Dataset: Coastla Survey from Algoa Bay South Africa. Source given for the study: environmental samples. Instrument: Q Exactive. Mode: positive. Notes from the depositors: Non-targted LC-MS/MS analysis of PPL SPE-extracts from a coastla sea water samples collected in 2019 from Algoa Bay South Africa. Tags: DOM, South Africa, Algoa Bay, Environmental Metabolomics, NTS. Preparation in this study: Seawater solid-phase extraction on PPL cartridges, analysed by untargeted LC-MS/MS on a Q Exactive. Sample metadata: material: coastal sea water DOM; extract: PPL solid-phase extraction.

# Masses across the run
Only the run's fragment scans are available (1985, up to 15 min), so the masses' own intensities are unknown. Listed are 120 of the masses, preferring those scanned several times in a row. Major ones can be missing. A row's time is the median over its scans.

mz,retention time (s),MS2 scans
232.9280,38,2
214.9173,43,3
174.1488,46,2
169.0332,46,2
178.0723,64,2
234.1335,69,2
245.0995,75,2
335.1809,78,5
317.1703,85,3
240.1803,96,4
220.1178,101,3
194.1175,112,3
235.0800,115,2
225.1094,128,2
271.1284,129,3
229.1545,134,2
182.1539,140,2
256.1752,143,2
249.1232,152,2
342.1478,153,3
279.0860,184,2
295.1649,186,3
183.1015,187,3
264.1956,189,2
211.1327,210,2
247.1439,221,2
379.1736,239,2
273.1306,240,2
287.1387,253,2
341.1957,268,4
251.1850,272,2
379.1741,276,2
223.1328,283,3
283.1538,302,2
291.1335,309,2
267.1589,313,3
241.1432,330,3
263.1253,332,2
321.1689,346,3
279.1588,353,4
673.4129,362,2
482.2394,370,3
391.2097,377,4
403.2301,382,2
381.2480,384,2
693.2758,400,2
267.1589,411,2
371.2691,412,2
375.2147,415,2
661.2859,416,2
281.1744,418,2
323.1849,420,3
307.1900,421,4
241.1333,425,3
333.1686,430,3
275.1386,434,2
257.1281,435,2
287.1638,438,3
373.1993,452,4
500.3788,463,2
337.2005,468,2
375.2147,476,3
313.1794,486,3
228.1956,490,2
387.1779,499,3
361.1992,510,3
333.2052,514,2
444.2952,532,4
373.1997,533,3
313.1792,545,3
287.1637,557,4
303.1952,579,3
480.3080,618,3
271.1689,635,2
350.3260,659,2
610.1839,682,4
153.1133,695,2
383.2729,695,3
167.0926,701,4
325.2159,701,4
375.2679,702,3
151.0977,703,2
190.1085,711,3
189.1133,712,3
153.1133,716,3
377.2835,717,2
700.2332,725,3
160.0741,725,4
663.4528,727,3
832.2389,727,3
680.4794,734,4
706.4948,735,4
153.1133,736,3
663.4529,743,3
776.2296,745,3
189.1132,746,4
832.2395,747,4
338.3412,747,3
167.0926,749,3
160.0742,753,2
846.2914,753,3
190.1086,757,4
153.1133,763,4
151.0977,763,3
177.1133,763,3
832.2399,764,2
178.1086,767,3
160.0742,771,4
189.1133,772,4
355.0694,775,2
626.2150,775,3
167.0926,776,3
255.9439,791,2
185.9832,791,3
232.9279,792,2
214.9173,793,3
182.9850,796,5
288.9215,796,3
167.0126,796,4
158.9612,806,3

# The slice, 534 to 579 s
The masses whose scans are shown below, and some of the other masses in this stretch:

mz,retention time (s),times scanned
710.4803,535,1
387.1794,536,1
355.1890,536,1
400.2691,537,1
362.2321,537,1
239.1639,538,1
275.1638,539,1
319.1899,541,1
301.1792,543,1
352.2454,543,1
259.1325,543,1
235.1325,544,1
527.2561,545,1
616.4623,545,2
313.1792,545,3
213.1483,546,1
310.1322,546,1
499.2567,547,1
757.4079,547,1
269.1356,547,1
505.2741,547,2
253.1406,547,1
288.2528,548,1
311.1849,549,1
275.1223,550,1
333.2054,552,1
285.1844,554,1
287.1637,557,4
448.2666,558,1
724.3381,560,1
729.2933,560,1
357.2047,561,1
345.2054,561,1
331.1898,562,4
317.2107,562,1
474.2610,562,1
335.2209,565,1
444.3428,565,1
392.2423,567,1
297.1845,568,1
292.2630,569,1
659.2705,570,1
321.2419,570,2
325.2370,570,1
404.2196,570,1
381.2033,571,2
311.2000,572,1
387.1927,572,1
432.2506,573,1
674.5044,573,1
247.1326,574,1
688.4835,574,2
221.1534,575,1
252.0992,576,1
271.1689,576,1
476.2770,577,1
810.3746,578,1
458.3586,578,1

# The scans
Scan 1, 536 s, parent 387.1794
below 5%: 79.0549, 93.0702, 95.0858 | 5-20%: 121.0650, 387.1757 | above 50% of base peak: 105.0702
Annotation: The ion is C22H27O6+. Confidence 1.00.
Peak assignments:
  93.0702: C7H9+
  105.0702: C8H9+
  121.0650: C8H9O+

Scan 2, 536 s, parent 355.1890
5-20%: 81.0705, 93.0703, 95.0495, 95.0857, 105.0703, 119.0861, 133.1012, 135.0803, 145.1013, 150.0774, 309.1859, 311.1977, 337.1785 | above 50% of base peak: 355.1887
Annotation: Tentative composition C20H28NaO4+. This ion alone may not settle the call. Confidence 0.61.
Peak assignments:
  81.0705: C6H9+
  93.0703: C7H9+
  95.0495: C6H7O+
  95.0857: C7H11+
  105.0703: C8H9+
  119.0861: C9H11+
  133.1012: C10H13+
  135.0803: C9H11O+
  145.1013: C11H13+
  311.1977: C19H28NaO2+ loss of CO2
  337.1785: C20H26NaO3+ loss of H2O
  355.1887: precursor

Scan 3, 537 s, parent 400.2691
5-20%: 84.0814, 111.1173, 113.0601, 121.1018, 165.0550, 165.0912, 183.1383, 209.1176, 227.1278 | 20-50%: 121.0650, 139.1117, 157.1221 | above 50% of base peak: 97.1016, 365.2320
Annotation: Likely formula C21H34O6 ([M+NH4]+, ion C21H38NO6+). Confidence 0.96.
Peak assignments:
  97.1016: C7H13+
  111.1173: C8H15+
  113.0601: C6H9O2+
  121.0650: C8H9O+
  121.1018: C9H13+
  139.1117: C9H15O+
  157.1221: C9H17O2+
  165.0550: C9H9O3+
  165.0912: C10H13O2+
  183.1383: C11H19O2+
  209.1176: C12H17O3+
  227.1278: C12H19O4+
  365.2320: C21H33O5+ loss of H2O + NH3

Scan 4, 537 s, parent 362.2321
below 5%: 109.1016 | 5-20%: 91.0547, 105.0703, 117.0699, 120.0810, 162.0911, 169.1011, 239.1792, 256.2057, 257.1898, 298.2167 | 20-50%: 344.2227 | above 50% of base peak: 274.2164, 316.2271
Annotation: Likely formula C21H31NO4 ([M+H]+, ion C21H32NO4+). Confidence 0.96.
Peak assignments:
  91.0547: C7H7+
  105.0703: C8H9+
  109.1016: C8H13+
  117.0699: C9H9+
  120.0810: C8H10N+
  162.0911: C10H12NO+
  169.1011: C13H13+
  239.1792: C18H23+
  256.2057: C18H26N+
  257.1898: C18H25O+
  274.2164: C18H28NO+ loss of C3H4O3
  298.2167: C20H28NO+ loss of CH2O2 + H2O
  316.2271: C20H30NO2+ loss of CH2O2
  344.2227: C21H30NO3+ loss of H2O

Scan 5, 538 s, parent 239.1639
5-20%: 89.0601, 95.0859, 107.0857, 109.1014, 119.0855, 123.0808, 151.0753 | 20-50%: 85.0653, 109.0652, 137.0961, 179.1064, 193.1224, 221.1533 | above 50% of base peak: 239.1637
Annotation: The ion is C14H23O3+. Confidence 1.00.
Peak assignments:
  85.0653: C5H9O+
  95.0859: C7H11+
  107.0857: C8H11+
  109.0652: C7H9O+
  109.1014: C8H13+
  119.0855: C9H11+
  123.0808: C8H11O+
  137.0961: C9H13O+
  151.0753: C9H11O2+ loss of C5H12O
  179.1064: C11H15O2+ loss of C3H8O
  193.1224: C12H17O2+ loss of C2H6O
  221.1533: C14H21O2+ loss of H2O
  239.1637: precursor

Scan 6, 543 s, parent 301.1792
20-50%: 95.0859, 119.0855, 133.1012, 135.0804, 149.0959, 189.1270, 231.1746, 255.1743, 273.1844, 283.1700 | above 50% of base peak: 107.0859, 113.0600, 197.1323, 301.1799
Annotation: The ion is C19H25O3+. Confidence 1.00.
Peak assignments:
  95.0859: C7H11+
  107.0859: C8H11+
  113.0600: C6H9O2+
  119.0855: C9H11+
  133.1012: C10H13+
  135.0804: C9H11O+
  149.0959: C10H13O+
  189.1270: C13H17O+
  197.1323: C15H17+
  231.1746: C16H23O+ loss of C3H2O2
  255.1743: C18H23O+ loss of CH2O2
  273.1844: C18H25O2+ loss of CO
  283.1700: C19H23O2+ loss of H2O
  301.1799: precursor

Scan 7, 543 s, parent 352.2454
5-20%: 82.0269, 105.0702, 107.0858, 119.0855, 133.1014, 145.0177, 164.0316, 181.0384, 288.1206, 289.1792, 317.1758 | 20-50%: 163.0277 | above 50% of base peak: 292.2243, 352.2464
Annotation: Tentative composition C18H35NNaO4+. Confidence 0.60.
Peak assignments:
  82.0269: C2H5NNaO+
  105.0702: C8H9+
  107.0858: C8H11+
  119.0855: C9H11+
  133.1014: C10H13+
  292.2243: C16H31NNaO2+ loss of C2H4O2
  352.2464: precursor
Possible structures for C18H35NO4 [M+Na]+ (probability):
  2-(tetradecylamino)butanedioic acid, CCCCCCCCCCCCCCNC(CC(=O)O)C(=O)O (0.20)
  not listed (0.80)

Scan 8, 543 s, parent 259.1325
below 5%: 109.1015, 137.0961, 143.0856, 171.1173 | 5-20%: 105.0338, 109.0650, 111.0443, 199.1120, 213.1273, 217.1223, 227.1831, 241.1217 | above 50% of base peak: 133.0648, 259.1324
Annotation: The ion is C16H19O3+. Confidence 0.99.
Peak assignments:
  105.0338: C7H5O+
  109.0650: C7H9O+
  109.1015: C8H13+
  111.0443: C6H7O2+
  133.0648: C9H9O+
  199.1120: C14H15O+ loss of C2H4O2
  213.1273: C15H17O+ loss of CH2O2
  217.1223: C14H17O2+ loss of C2H2O
  241.1217: C16H17O2+ loss of H2O
  259.1324: precursor

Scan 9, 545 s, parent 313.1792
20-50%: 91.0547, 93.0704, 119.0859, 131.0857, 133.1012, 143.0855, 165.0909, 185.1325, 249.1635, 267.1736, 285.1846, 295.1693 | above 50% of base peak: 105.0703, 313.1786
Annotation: Level 3: related to the [M+H-H2O]+ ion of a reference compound, CC1(C(=O)O)CCCC2(C)C1CCC13CC(CCC21)C1(CO)OC31, with -H4 (-4.0313 Da). (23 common, 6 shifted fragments) Ion formula C20H25O3+. The formula is firmer than the structure.
Peak assignments:
  91.0547: C7H7+
  93.0704: C7H9+
  105.0703: C8H9+
  119.0859: C9H11+
  131.0857: C10H11+
  133.1012: C10H13+
  143.0855: C11H11+
  185.1325: C14H17+
  249.1635: C19H21+ loss of CH2O2 + H2O
  295.1693: C20H23O2+ loss of H2O
  313.1786: precursor

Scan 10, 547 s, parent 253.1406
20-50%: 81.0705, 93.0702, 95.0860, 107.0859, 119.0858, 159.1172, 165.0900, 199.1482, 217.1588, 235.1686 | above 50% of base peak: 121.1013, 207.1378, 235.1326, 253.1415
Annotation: Tentative composition C12H22NaO4+. This spectrum alone may not be enough to confirm it. Confidence 0.61.
Peak assignments:
  81.0705: C6H9+
  93.0702: C7H9+
  95.0860: C7H11+
  107.0859: C8H11+
  119.0858: C9H11+
  121.1013: C9H13+
  159.1172: C12H15+
  253.1415: precursor

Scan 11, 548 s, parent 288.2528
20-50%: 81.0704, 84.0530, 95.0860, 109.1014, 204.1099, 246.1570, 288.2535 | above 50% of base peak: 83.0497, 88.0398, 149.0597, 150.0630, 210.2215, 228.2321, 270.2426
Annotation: Likely formula C16H33NO3 ([M+H]+, ion C16H34NO3+). Confidence 0.98.
Peak assignments:
  81.0704: C6H9+
  83.0497: C5H7O+
  88.0398: C3H6NO2+
  95.0860: C7H11+
  109.1014: C8H13+
  210.2215: C14H28N+ loss of C2H6O3
  228.2321: C14H30NO+ loss of C2H4O2
  270.2426: C16H32NO2+ loss of H2O
  288.2535: precursor

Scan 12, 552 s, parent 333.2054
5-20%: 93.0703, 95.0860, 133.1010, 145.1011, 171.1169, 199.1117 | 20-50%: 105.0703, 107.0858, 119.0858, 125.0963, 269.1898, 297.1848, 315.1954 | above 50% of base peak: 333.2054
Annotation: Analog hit: 12,15-dihydroxy-7-methyl-8-oxabicyclo[11.3.0]hexadeca-2,10-dien-9-one | CC1CCCC=CC2CC(O)CC2C(O)C=CC(=O)O1 | [M+H-H2O]+ | delta +70.0419 | +C4H6O. 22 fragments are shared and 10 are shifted. That gives C20H29O4+. The link is tentative.
Peak assignments:
  93.0703: C7H9+
  95.0860: C7H11+
  105.0703: C8H9+
  107.0858: C8H11+
  119.0858: C9H11+
  125.0963: C8H13O+
  133.1010: C10H13+
  145.1011: C11H13+
  171.1169: C13H15+
  199.1117: C14H15O+
  269.1898: C19H25O+ loss of CH2O2 + H2O
  297.1848: C20H25O2+ loss of 2 H2O
  315.1954: C20H27O3+ loss of H2O
  333.2054: precursor

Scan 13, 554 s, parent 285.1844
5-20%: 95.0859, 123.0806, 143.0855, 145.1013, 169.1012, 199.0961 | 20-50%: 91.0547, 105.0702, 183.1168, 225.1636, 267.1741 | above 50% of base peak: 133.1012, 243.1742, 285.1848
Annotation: The ion is C19H25O2+. Confidence 1.00.
Peak assignments:
  91.0547: C7H7+
  95.0859: C7H11+
  105.0702: C8H9+
  123.0806: C8H11O+
  133.1012: C10H13+
  143.0855: C11H11+
  145.1013: C11H13+
  169.1012: C13H13+
  183.1168: C14H15+
  225.1636: C17H21+ loss of C2H4O2
  243.1742: C17H23O+ loss of C2H2O
  267.1741: C19H23O+ loss of H2O
  285.1848: precursor

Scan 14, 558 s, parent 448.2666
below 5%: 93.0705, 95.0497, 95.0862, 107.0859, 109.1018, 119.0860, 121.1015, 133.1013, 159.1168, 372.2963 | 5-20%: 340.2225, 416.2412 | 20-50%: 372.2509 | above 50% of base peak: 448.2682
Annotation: Tentative composition C23H39NNaO6+. Confidence 0.60.
Peak assignments:
  93.0705: C7H9+
  95.0497: C6H7O+
  95.0862: C7H11+
  107.0859: C8H11+
  109.1018: C8H13+
  119.0860: C9H11+
  121.1015: C9H13+
  133.1013: C10H13+
  159.1168: C12H15+
  372.2509: C21H35NNaO3+ loss of C2H4O3
  416.2412: C22H35NNaO5+ loss of CH4O
  448.2682: precursor

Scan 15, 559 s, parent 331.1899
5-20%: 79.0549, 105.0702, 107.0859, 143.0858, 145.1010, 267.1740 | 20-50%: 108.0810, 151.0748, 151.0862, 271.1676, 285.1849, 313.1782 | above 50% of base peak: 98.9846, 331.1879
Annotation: Losses from the precursor: CH2O2 to 285.1849, CH2O2 + H2O to 267.1740. Fragments with one fitting formula: 145.1010 C11H13+, 143.0858 C11H11+, 108.0810 C7H10N+, 107.0859 C8H11+, 105.0702 C8H9+, 79.0549 C6H7+. No confident formula. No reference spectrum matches.

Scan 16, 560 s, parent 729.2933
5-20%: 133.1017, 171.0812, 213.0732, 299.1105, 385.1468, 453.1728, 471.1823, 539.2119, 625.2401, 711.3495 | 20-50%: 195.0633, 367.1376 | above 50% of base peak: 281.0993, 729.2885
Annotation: Fragments with one fitting formula: 133.1017 C10H13+. No confident formula. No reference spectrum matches.

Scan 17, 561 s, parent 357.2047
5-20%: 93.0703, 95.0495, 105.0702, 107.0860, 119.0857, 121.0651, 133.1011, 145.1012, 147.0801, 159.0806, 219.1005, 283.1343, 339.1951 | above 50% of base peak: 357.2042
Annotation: Tentative composition C20H30NaO4+. This ion alone may not settle the call. Confidence 0.69.
Peak assignments:
  93.0703: C7H9+
  95.0495: C6H7O+
  105.0702: C8H9+
  107.0860: C8H11+
  119.0857: C9H11+
  121.0651: C8H9O+
  133.1011: C10H13+
  145.1012: C11H13+
  147.0801: C10H11O+
  159.0806: C11H11O+
  219.1005: C11H16NaO3+
  357.2042: precursor

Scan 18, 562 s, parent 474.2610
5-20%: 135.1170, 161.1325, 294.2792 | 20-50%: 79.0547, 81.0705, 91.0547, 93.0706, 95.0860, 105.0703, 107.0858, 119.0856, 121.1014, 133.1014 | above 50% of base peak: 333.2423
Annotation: Fragments are those of a lysophosphatidylethanolamine. Mass fits LPE 18:4, C23H40NO7P, as [M+H]+.
Peak assignments:
  79.0547: C6H7+
  81.0705: C6H9+
  91.0547: C7H7+
  93.0706: C7H9+
  95.0860: C7H11+
  105.0703: C8H9+
  107.0858: C8H11+
  119.0856: C9H11+
  121.1014: C9H13+
  133.1014: C10H13+
  135.1170: C10H15+
  161.1325: C12H17+
  294.2792: C19H36NO+
  333.2423: C21H33O3+

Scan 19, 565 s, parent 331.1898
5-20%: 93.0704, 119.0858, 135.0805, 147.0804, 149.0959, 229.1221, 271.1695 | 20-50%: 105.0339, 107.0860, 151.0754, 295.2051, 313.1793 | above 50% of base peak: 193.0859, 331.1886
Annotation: Losses from the precursor: H2O to 313.1793, C2H4O2 to 271.1695. Fragments with one fitting formula: 135.0805 C9H11O+, 119.0858 C9H11+, 107.0860 C8H11+, 93.0704 C7H9+. No confident formula. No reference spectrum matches.

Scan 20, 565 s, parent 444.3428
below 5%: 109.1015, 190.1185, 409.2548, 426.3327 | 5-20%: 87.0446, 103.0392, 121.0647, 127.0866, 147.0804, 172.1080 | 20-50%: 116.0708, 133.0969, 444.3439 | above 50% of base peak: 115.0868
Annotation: Likely formula C23H45N3O5 ([M+H]+, ion C23H46N3O5+). Confidence 0.90. Class: Carboxylic acids and derivatives.
Peak assignments:
  87.0446: C4H7O2+
  103.0392: C4H7O3+
  109.1015: C8H13+
  115.0868: C5H11N2O+
  116.0708: C5H10NO2+
  121.0647: C8H9O+
  127.0866: C6H11N2O+
  133.0969: C5H13N2O2+
  147.0804: C10H11O+
  172.1080: C7H14N3O2+
  190.1185: C7H16N3O3+
  426.3327: C23H44N3O4+ loss of H2O
  444.3439: precursor
Possible structures for C23H45N3O5 [M+H]+ (probability):
  CCCCCCCCCCCCCC(O)CC(=O)NCC(=O)NC(CCCN)C(=O)O (in silico) (0.21)
  not listed (0.79)

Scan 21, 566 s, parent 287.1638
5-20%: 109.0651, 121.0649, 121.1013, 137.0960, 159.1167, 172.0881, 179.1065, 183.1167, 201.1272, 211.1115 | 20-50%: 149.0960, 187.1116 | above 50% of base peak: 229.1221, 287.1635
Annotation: The ion is C18H23O3+. Confidence 1.00.
Peak assignments:
  109.0651: C7H9O+
  121.0649: C8H9O+
  121.1013: C9H13+
  137.0960: C9H13O+
  149.0960: C10H13O+
  159.1167: C12H15+
  179.1065: C11H15O2+
  183.1167: C14H15+
  187.1116: C13H15O+
  201.1272: C14H17O+ loss of C4H6O2
  211.1115: C15H15O+ loss of C3H8O2
  229.1221: C15H17O2+ loss of C3H6O
  287.1635: precursor

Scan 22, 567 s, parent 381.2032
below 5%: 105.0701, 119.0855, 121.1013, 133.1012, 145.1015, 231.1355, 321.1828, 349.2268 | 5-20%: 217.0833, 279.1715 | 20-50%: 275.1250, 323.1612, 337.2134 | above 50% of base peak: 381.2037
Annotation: Likely formula C22H30O4 ([M+Na]+, ion C22H30NaO4+). Confidence 0.96.
Peak assignments:
  105.0701: C8H9+
  119.0855: C9H11+
  121.1013: C9H13+
  133.1012: C10H13+
  145.1015: C11H13+
  217.0833: C11H14NaO3+
  231.1355: C13H20NaO2+
  275.1250: C14H20NaO4+
  279.1715: C18H24NaO+
  321.1828: C20H26NaO2+ loss of C2H4O2
  323.1612: C19H24NaO3+ loss of C3H6O
  337.2134: C21H30NaO2+ loss of CO2
  381.2037: precursor

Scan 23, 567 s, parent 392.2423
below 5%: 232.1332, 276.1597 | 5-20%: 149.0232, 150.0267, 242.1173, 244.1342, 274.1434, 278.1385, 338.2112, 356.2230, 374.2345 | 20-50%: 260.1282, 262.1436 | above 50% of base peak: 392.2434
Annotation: The ion is C22H34NO5+. Confidence 0.98.
Peak assignments:
  149.0232: C8H5O3+
  232.1332: C14H18NO2+
  244.1342: C15H18NO2+
  260.1282: C15H18NO3+
  262.1436: C15H20NO3+
  274.1434: C16H20NO3+
  276.1597: C16H22NO3+
  278.1385: C15H20NO4+
  338.2112: C22H28NO2+ loss of 3 H2O
  356.2230: C22H30NO3+ loss of 2 H2O
  374.2345: C22H32NO4+ loss of H2O
  392.2434: precursor

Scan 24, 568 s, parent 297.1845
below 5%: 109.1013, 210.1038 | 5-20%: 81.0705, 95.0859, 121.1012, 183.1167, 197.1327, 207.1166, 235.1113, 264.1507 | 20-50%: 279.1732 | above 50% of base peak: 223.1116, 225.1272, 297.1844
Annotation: The ion is C20H25O2+. Confidence 0.98.
Peak assignments:
  81.0705: C6H9+
  95.0859: C7H11+
  109.1013: C8H13+
  121.1012: C9H13+
  183.1167: C14H15+
  197.1327: C15H17+
  207.1166: C16H15+ loss of C4H10O2
  223.1116: C16H15O+ loss of C4H10O
  225.1272: C16H17O+ loss of C4H8O
  235.1113: C17H15O+
  264.1507: C19H20O+•
  297.1844: precursor

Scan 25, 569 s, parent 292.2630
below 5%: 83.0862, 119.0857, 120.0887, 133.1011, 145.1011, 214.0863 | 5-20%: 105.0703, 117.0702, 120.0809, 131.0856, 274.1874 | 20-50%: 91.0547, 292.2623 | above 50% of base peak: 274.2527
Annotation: Tentative composition C19H34NO+. This ion alone may not settle the call. Confidence 0.65.
Peak assignments:
  91.0547: C7H7+
  105.0703: C8H9+
  117.0702: C9H9+
  119.0857: C9H11+
  120.0809: C8H10N+
  131.0856: C10H11+
  145.1011: C11H13+
  274.2527: C19H32N+ loss of H2O
  292.2623: precursor

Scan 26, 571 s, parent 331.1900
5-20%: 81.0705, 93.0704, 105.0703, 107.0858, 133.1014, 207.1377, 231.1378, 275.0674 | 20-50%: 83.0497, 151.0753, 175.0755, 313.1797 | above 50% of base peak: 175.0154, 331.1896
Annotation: The ion is C20H27O4+. Confidence 1.00.
Peak assignments:
  81.0705: C6H9+
  83.0497: C5H7O+
  93.0704: C7H9+
  105.0703: C8H9+
  107.0858: C8H11+
  133.1014: C10H13+
  151.0753: C9H11O2+
  175.0755: C11H11O2+
  207.1377: C13H19O2+
  231.1378: C15H19O2+
  313.1797: C20H25O3+ loss of H2O
  331.1896: precursor

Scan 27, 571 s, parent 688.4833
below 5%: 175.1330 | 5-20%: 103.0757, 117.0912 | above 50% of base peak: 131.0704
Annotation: Likely formula C33H66O13 ([M+NH4]+, ion C33H70NO13+). Confidence 0.98.
Peak assignments:
  103.0757: C5H11O2+
  117.0912: C6H13O2+
  131.0704: C6H11O3+
  175.1330: C9H19O3+
Possible structures for C33H66O13 [M+NH4]+ (probability):
  CC(O)COC(C)COC(C)COC(C)COC(C)COC(C)COC(C)COC(C)COC(C)COC(C)COC(C)C(=O)O (in silico) (0.12)
  CC(O)COC(C)COC(C)COC(C)COC(C)COC(C)COC(C)COC(C)COC(C)COC(C)COCCC(=O)O (0.06)
  not listed (0.82)

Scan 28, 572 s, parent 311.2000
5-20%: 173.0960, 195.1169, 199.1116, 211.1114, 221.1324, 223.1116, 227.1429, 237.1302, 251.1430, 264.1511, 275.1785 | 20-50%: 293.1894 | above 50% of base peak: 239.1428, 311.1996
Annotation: The ion is C21H27O2+. Confidence 0.99.
Peak assignments:
  173.0960: C12H13O+
  195.1169: C15H15+
  199.1116: C14H15O+
  211.1114: C15H15O+
  221.1324: C17H17+ loss of C4H10O2
  223.1116: C16H15O+ loss of C5H12O
  227.1429: C16H19O+ loss of C5H8O
  239.1428: C17H19O+ loss of C4H8O
  251.1430: C18H19O+ loss of C3H8O
  293.1894: C21H25O+ loss of H2O
  311.1996: precursor
Possible structures (probability):
  CC(=O)C1(C)CCC2C3CCC4=CC(=O)CCC4=C3C=CC21C as [M+H]+ (0.04)
  CCC1CC23CCC4(O2)C(=CCC2(C)C=CCC24)C=C3C(O)C1O as [M+H-H2O]+ (0.04)
  CC(=O)C1CCC2=C3C=CC4=CC(=O)CCC4(C)C3CCC21C as [M+H]+ (0.03)
  not listed (0.89)

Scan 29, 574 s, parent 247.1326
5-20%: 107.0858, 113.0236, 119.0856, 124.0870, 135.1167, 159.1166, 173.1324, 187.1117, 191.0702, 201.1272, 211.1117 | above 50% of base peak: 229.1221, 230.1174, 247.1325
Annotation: The ion is C15H19O3+. Confidence 1.00.
Peak assignments:
  107.0858: C8H11+
  113.0236: C5H5O3+
  119.0856: C9H11+
  135.1167: C10H15+
  159.1166: C12H15+ loss of C3H4O3
  173.1324: C13H17+ loss of C2H2O3
  187.1117: C13H15O+ loss of C2H4O2
  191.0702: C11H11O3+ loss of C4H8
  201.1272: C14H17O+ loss of CH2O2
  211.1117: C15H15O+ loss of 2 H2O
  229.1221: C15H17O2+ loss of H2O
  247.1325: precursor

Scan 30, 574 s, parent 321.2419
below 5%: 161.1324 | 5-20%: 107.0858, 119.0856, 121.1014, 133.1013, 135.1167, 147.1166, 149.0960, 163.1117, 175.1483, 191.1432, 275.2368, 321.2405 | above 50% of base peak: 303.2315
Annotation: Likely formula C20H32O3 ([M+H]+, ion C20H33O3+). Confidence 0.90.
Peak assignments:
  107.0858: C8H11+
  119.0856: C9H11+
  121.1014: C9H13+
  133.1013: C10H13+
  135.1167: C10H15+
  147.1166: C11H15+
  149.0960: C10H13O+
  161.1324: C12H17+
  163.1117: C11H15O+
  175.1483: C13H19+
  191.1432: C13H19O+
  275.2368: C19H31O+ loss of CH2O2
  303.2315: C20H31O2+ loss of H2O
  321.2405: precursor
Possible structures for C20H32O3 [M+H]+ (probability):
  12,15-Epoxy-13,14-dimethyloctadeca-12,14,16-trienoic acid, CC=Cc1oc(CCCCCCCCCCC(=O)O)c(C)c1C (0.52)
  6-Oxocativic acid, CC1=CC(=O)C2C(C)(C)CCCC2(C)C1CCC(C)CC(=O)O (0.06)
  not listed (0.42)

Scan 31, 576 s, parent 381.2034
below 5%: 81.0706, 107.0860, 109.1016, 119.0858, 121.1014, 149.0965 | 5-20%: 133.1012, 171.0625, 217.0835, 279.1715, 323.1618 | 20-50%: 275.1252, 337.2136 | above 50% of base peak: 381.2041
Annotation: Likely formula C22H30O4 ([M+Na]+, ion C22H30NaO4+). Confidence 0.96.
Peak assignments:
  81.0706: C6H9+
  107.0860: C8H11+
  109.1016: C8H13+
  119.0858: C9H11+
  121.1014: C9H13+
  133.1012: C10H13+
  149.0965: C10H13O+
  171.0625: C6H12NaO4+
  217.0835: C11H14NaO3+
  275.1252: C14H20NaO4+
  279.1715: C18H24NaO+
  323.1618: C19H24NaO3+ loss of C3H6O
  337.2136: C21H30NaO2+ loss of CO2
  381.2041: precursor

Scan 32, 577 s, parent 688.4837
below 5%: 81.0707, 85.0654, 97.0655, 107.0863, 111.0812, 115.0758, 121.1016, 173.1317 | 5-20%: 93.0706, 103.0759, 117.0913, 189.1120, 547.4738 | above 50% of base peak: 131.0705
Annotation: Likely formula C33H66O13 ([M+NH4]+, ion C33H70NO13+). Confidence 0.95.
Peak assignments:
  81.0707: C6H9+
  93.0706: C7H9+
  97.0655: C6H9O+
  103.0759: C5H11O2+
  107.0863: C8H11+
  111.0812: C7H11O+
  115.0758: C6H11O2+
  117.0913: C6H13O2+
  121.1016: C9H13+
  131.0705: C6H11O3+
  189.1120: C9H17O4+
Possible structures for C33H66O13 [M+NH4]+ (probability):
  CC(O)COC(C)COC(C)COC(C)COC(C)COC(C)COC(C)COC(C)COC(C)COC(C)COC(C)C(=O)O (in silico) (0.12)
  CC(O)COC(C)COC(C)COC(C)COC(C)COC(C)COC(C)COC(C)COC(C)COC(C)COCCC(=O)O (0.06)
  not listed (0.82)

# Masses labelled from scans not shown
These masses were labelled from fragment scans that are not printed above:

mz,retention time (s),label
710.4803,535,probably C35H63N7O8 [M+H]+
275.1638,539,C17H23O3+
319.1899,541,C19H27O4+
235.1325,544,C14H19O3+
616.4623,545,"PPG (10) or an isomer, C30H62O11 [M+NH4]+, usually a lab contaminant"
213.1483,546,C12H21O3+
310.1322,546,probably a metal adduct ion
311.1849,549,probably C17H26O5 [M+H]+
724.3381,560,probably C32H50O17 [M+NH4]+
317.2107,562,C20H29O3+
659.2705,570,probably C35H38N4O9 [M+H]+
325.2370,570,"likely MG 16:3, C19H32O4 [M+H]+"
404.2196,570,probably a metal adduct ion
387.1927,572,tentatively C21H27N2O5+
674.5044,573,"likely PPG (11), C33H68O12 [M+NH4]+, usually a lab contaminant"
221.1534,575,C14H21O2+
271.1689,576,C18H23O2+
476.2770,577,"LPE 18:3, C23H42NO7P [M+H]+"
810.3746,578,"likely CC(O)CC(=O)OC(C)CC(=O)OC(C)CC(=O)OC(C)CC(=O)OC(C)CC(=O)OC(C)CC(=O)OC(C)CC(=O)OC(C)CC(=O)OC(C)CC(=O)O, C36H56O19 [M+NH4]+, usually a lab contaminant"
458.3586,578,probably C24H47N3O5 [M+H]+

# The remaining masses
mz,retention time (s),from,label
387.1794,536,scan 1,C22H27O6+
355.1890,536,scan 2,tentatively C20H28NaO4+
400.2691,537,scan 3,probably C21H34O6 [M+NH4]+
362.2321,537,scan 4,probably C21H31NO4 [M+H]+
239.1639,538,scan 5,C14H23O3+
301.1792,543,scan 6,C19H25O3+
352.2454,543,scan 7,tentatively C18H35NNaO4+
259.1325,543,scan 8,C16H19O3+
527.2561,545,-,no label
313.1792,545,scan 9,C20H25O3+
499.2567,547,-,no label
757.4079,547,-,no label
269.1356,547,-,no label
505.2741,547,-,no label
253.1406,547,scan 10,tentatively C12H22NaO4+
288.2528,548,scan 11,probably C16H33NO3 [M+H]+
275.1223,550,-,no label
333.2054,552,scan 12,C20H29O4+
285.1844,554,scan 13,C19H25O2+
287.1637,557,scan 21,C18H23O3+
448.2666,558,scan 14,tentatively C23H39NNaO6+
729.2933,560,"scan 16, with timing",probably [M+Na]+ of the molecule that gives 724.3381 (C32H50O17)
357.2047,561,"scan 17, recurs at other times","tentatively C20H30NaO4+ (perhaps background, or a peak's tail)"
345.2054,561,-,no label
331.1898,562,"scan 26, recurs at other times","C20H27O4+ (perhaps background, or a peak's tail)"
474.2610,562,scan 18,"LPE 18:4, C23H40NO7P [M+H]+"
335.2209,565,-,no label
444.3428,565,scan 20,probably C23H45N3O5 [M+H]+
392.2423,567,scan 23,C22H34NO5+
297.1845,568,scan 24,C20H25O2+
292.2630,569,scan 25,tentatively C19H34NO+
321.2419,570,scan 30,probably C20H32O3 [M+H]+
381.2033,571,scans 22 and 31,probably C22H30O4 [M+Na]+
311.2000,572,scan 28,C21H27O2+
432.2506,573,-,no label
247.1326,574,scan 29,C15H19O3+
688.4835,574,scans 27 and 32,probably C33H66O13 [M+NH4]+
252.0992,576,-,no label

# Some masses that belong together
- At 560 s, 2 masses probably come from one molecule, C32H50O17: 724.3381 [M+NH4]+ and 729.2933 [M+Na]+.